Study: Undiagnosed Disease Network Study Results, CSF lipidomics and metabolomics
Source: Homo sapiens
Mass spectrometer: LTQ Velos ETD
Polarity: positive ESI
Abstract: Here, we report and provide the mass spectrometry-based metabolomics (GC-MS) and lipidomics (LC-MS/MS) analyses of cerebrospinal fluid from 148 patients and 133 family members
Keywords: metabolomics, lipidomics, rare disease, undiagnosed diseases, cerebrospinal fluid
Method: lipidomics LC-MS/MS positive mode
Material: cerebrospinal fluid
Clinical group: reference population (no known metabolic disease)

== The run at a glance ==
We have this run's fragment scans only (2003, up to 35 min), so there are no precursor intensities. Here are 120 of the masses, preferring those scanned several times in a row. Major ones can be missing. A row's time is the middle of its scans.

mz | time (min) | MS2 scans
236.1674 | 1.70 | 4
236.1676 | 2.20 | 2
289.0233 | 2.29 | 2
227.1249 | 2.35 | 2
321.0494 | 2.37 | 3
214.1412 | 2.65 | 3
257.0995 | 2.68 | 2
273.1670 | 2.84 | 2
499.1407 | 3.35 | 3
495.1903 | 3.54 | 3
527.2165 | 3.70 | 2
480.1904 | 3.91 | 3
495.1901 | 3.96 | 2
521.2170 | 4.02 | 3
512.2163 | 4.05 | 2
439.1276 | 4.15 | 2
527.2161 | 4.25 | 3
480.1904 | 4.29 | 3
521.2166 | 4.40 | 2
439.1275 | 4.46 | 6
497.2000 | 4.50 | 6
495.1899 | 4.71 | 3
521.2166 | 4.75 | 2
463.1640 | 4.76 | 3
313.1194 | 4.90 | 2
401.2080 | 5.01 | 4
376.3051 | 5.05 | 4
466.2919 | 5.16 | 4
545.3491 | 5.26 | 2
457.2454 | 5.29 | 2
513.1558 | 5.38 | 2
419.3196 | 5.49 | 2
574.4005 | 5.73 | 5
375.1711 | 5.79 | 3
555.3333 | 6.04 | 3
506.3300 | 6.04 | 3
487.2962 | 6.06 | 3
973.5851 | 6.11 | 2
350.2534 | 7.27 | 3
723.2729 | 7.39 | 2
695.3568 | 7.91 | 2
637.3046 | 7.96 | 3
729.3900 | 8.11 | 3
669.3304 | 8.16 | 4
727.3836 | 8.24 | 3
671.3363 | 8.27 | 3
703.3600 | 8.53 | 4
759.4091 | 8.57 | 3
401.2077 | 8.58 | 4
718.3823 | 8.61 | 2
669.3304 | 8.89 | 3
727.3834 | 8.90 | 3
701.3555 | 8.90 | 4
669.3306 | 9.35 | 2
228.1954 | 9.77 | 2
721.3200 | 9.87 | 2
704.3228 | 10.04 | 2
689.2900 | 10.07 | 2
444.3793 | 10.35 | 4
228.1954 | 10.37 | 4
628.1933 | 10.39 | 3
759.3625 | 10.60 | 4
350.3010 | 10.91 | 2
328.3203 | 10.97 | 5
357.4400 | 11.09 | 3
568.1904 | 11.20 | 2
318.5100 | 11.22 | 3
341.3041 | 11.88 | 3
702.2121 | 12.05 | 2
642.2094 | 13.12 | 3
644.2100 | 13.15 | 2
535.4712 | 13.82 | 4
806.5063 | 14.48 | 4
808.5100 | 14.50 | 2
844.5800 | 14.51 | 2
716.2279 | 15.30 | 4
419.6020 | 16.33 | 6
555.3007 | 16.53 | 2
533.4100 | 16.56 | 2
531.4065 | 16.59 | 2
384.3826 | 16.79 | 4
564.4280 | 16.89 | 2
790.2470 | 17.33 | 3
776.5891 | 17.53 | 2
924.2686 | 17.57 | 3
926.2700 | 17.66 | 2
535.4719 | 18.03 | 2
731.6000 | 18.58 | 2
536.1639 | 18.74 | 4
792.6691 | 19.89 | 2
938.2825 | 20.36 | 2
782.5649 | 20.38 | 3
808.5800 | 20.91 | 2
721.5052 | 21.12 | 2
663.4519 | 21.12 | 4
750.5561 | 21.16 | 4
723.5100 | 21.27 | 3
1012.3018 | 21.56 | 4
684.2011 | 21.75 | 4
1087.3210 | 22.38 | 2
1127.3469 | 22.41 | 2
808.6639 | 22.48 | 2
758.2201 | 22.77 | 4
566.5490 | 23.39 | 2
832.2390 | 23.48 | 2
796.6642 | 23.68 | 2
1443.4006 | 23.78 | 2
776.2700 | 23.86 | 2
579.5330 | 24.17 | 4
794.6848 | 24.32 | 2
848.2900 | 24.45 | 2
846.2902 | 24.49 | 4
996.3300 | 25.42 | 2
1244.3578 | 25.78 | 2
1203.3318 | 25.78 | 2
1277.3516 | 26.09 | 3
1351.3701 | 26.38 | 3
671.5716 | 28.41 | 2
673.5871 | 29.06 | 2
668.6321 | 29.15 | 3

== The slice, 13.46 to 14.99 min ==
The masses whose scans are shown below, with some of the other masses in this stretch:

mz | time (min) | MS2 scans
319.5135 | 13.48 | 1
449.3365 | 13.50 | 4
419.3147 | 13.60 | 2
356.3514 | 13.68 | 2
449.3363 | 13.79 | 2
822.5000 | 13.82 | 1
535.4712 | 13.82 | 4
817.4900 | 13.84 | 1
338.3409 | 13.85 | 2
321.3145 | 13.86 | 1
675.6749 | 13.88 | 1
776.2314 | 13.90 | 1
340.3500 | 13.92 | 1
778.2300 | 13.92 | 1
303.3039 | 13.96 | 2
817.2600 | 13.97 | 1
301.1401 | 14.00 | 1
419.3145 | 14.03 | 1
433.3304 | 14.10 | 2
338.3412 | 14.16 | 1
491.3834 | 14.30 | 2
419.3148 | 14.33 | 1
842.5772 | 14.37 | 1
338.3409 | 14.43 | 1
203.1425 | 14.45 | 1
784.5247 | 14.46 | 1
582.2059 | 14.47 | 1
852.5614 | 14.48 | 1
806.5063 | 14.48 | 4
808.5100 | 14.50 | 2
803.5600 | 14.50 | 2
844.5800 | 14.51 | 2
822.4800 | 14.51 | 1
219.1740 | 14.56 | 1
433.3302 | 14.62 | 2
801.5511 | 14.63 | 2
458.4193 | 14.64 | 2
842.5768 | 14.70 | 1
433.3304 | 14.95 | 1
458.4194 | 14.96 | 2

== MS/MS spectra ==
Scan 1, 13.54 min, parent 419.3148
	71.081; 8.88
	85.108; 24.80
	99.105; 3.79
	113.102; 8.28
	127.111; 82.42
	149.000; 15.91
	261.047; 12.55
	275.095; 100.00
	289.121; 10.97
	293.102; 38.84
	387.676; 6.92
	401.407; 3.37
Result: Best ion formula, uncertain: C26H43O4+. This scan alone may not settle the call. Much of the strong signal is not assigned to this ion.

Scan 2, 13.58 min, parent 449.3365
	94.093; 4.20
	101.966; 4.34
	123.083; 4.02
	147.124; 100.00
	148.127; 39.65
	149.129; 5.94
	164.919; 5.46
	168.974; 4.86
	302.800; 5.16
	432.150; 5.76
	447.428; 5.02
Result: Best ion formula, uncertain: C26H45N2O4+. This scan alone may not settle the call. Much of the strong signal is not assigned to this ion.

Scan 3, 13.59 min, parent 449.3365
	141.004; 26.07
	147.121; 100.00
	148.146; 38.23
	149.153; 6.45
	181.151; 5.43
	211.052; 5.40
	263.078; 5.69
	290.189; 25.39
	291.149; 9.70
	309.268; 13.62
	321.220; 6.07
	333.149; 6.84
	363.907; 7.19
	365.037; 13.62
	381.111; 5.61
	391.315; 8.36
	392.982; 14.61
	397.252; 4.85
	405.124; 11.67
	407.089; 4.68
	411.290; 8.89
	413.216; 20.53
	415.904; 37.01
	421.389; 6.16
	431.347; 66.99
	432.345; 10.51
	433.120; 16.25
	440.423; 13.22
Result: Best ion formula, uncertain: C26H45N2O4+. This scan alone may not settle the call. Much of the strong signal is not assigned to this ion.

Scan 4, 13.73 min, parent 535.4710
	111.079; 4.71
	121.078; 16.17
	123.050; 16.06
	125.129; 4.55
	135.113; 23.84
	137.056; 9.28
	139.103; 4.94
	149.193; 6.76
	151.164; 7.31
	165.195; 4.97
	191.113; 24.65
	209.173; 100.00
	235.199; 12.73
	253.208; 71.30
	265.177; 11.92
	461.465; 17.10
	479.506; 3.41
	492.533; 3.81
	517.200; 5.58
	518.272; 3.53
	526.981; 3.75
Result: Ion formula C34H63O4+; adduct and structure open. This scan alone may not settle the call.

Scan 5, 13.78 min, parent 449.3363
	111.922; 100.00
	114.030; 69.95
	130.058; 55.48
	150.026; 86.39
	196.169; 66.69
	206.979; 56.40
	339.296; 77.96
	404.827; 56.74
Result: Best ion formula, uncertain: C26H45N2O4+. This scan alone may not settle the call.

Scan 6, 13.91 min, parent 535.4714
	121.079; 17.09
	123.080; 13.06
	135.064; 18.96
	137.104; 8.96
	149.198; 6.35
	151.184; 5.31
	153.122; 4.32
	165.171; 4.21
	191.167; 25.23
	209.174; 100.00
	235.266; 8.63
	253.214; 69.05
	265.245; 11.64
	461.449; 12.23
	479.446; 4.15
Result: Ion formula C34H63O4+; adduct and structure open. This scan alone may not settle the call.

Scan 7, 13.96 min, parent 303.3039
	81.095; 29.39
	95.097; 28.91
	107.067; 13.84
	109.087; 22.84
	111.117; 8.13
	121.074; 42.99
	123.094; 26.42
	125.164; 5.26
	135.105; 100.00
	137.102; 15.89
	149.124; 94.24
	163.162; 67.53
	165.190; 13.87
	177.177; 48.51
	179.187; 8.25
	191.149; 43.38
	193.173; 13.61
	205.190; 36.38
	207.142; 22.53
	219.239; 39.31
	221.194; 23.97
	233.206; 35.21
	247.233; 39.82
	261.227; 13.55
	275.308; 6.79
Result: Ion formula C22H39+; adduct and structure open. This scan alone may not settle the call. Much of the strong signal is not assigned to this ion.

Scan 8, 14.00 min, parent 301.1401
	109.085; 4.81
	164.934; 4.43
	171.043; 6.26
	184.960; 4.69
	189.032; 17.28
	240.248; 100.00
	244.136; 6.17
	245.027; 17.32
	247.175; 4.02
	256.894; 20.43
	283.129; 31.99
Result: Best ion formula, uncertain: C16H22NaO4+. This ion alone may not settle the call.

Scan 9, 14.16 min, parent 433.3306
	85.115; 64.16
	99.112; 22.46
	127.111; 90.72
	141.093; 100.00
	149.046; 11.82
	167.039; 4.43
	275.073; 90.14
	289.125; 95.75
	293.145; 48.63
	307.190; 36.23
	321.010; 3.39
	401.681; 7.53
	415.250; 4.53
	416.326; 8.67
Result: Best ion formula, uncertain: C27H45O4+. Much of the strong signal is not assigned to this ion.

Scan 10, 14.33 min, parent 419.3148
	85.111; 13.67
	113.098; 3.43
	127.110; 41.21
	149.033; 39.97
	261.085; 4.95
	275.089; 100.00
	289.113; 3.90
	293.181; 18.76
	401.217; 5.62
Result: Ion formula C26H43O4+; adduct and structure open. This scan alone may not settle the call. Much of the strong signal is not assigned to this ion.

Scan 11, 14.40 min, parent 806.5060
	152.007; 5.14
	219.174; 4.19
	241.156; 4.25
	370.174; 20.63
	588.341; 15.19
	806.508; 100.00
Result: [M+Na]+ of C48H69N3O6; a weak lead is CC(C)Cc1cc(Cn2c(=O)n(Cc3cc(CC(C)C)c(O)c(C(C)(C)C)c3)c(=O)n(Cc3cc(CC(C)C)c(O)c(C(C)(C)C)c3)c2=O)cc(C(C)(C)C)c1O or something close to it. (p = 0.51). Class: Benzene and substituted derivatives.
Peak formulas, by exact mass: 806.508 = C48H69N3NaO6+ (precursor) | 588.341 = C33H47N3NaO5+ | 370.174 = C18H25N3NaO4+ | 241.156 = C15H22NaO+ | 219.174 = C15H23O+ | 152.007 = C3H3N3NaO3+

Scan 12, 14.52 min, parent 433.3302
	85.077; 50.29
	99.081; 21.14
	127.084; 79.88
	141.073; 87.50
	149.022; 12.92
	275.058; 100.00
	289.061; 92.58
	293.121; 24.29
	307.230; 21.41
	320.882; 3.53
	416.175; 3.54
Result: Best ion formula, uncertain: C27H45O4+. This scan alone may not settle the call. Much of the strong signal is not assigned to this ion.

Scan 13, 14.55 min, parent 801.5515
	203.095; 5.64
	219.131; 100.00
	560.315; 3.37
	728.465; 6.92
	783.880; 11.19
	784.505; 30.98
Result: Best ion formula, uncertain: C48H73N4O6+. This ion alone may not settle the call. Much of the strong signal is not assigned to this ion.

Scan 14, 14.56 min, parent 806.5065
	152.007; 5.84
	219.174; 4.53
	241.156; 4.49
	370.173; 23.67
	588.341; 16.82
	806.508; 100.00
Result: [M+Na]+ of C48H69N3O6; a weak lead is CC(C)Cc1cc(Cn2c(=O)n(Cc3cc(CC(C)C)c(O)c(C(C)(C)C)c3)c(=O)n(Cc3cc(CC(C)C)c(O)c(C(C)(C)C)c3)c2=O)cc(C(C)(C)C)c1O or something close to it. (p = 0.51). Class: Benzene and substituted derivatives.
Peak formulas, by exact mass: 806.508 = C48H69N3NaO6+ (precursor) | 588.341 = C33H47N3NaO5+ | 370.173 = C18H25N3NaO4+ | 241.156 = C15H22NaO+ | 219.174 = C15H23O+ | 152.007 = C3H3N3NaO3+

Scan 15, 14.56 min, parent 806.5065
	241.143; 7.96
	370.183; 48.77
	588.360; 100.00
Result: Ion C48H69N3NaO6+, likely [M+Na]+ of C48H69N3O6; structure open. (p = 0.75). Class: Benzene and substituted derivatives. This scan alone may not settle the call.
Peak formulas, by exact mass: 588.360 = C39H49NaO3+•

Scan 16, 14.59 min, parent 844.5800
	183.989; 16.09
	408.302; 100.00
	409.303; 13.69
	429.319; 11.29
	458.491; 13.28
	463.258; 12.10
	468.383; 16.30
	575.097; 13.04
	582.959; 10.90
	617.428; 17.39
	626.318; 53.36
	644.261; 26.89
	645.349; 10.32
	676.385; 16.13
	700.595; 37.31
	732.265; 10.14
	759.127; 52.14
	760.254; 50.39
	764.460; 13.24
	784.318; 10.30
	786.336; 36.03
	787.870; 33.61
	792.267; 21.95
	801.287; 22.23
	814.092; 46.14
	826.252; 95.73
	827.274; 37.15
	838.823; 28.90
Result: Best ion formula, uncertain: C49H83NO8P+. This scan alone may not settle the call.

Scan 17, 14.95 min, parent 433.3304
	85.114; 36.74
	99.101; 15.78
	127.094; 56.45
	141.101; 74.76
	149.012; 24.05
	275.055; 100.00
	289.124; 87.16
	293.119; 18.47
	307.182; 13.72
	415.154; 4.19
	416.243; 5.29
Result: Best ion formula, uncertain: C27H45O4+. This scan alone may not settle the call. Much of the strong signal is not assigned to this ion.

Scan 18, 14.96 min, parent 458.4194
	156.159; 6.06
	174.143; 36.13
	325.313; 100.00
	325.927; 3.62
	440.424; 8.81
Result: Best ion formula, uncertain: C27H56NO4+. This scan alone may not settle the call.

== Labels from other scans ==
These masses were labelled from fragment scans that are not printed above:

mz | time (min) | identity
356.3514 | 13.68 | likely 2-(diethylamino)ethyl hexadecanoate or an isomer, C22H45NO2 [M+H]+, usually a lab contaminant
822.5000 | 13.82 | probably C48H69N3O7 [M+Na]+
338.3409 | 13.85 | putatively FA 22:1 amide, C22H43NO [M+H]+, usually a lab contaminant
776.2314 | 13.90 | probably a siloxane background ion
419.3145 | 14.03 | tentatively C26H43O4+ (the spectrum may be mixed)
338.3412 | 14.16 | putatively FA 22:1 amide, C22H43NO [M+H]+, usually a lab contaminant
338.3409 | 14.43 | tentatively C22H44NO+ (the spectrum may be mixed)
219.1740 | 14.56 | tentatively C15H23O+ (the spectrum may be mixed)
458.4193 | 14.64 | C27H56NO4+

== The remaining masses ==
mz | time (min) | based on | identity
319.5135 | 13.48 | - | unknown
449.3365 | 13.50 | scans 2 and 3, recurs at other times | tentatively C26H45N2O4+ (the spectrum may be mixed) (perhaps background, or a peak's tail)
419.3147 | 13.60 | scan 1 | tentatively C26H43O4+ (the spectrum may be mixed)
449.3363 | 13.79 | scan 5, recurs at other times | tentatively C26H45N2O4+ (perhaps background, or a peak's tail)
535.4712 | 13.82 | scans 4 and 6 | probably C34H63O4+
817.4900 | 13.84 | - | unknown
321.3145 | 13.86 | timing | probably [M+H-NH3]+ of the molecule that gives 338.3409 (putatively FA 22:1 amide), usually a lab contaminant
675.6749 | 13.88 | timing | probably [2M+H]+ of the molecule that gives 338.3409 (putatively FA 22:1 amide), usually a lab contaminant
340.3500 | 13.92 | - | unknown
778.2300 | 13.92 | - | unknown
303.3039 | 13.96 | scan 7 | probably C22H39+ (the spectrum may be mixed)
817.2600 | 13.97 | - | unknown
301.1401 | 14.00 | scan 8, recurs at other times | tentatively C16H22NaO4+ (perhaps background, or a peak's tail)
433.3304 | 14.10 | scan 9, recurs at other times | tentatively C27H45O4+ (the spectrum may be mixed) (perhaps background, or a peak's tail)
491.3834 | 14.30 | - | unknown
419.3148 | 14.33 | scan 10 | probably C26H43O4+ (the spectrum may be mixed)
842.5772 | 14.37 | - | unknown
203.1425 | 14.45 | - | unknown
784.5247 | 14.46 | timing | probably [M+H]+ of the molecule that gives 806.5063 (C48H69N3O6), usually a lab contaminant
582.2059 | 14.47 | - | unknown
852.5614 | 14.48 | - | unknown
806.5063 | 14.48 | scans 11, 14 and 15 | tentatively CC(C)Cc1cc(Cn2c(=O)n(Cc3cc(CC(C)C)c(O)c(C(C)(C)C)c3)c(=O)n(Cc3cc(CC(C)C)c(O)c(C(C)(C)C)c3)c2=O)cc(C(C)(C)C)c1O or an isomer, C48H69N3O6 [M+Na]+, usually a lab contaminant
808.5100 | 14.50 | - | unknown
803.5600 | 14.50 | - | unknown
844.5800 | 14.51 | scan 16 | tentatively C49H83NO8P+
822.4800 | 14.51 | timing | probably [M+K]+ of the molecule that gives 806.5063 (C48H69N3O6), usually a lab contaminant
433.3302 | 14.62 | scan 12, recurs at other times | tentatively C27H45O4+ (the spectrum may be mixed) (perhaps background, or a peak's tail)
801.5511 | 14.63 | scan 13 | tentatively C48H73N4O6+ (the spectrum may be mixed)
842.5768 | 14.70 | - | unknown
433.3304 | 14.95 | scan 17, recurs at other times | tentatively C27H45O4+ (the spectrum may be mixed) (perhaps background, or a peak's tail)
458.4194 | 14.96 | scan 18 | tentatively C27H56NO4+

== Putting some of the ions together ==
- At 13.85 min, 3 masses probably come from one molecule, putatively FA 22:1 amide (C22H43NO), usually a lab contaminant: 338.3409 [M+H]+, 675.6749 [2M+H]+ and 321.3145 [M+H-NH3]+.
- At 14.48 min, 3 masses probably come from one molecule, tentatively CC(C)Cc1cc(Cn2c(=O)n(Cc3cc(CC(C)C)c(O)c(C(C)(C)C)c3)c(=O)n(Cc3cc(CC(C)C)c(O)c(C(C)(C)C)c3)c2=O)cc(C(C)(C)C)c1O or an isomer (C48H69N3O6), usually a lab contaminant: 806.5063 [M+Na]+, 784.5247 [M+H]+ and 822.4800 [M+K]+.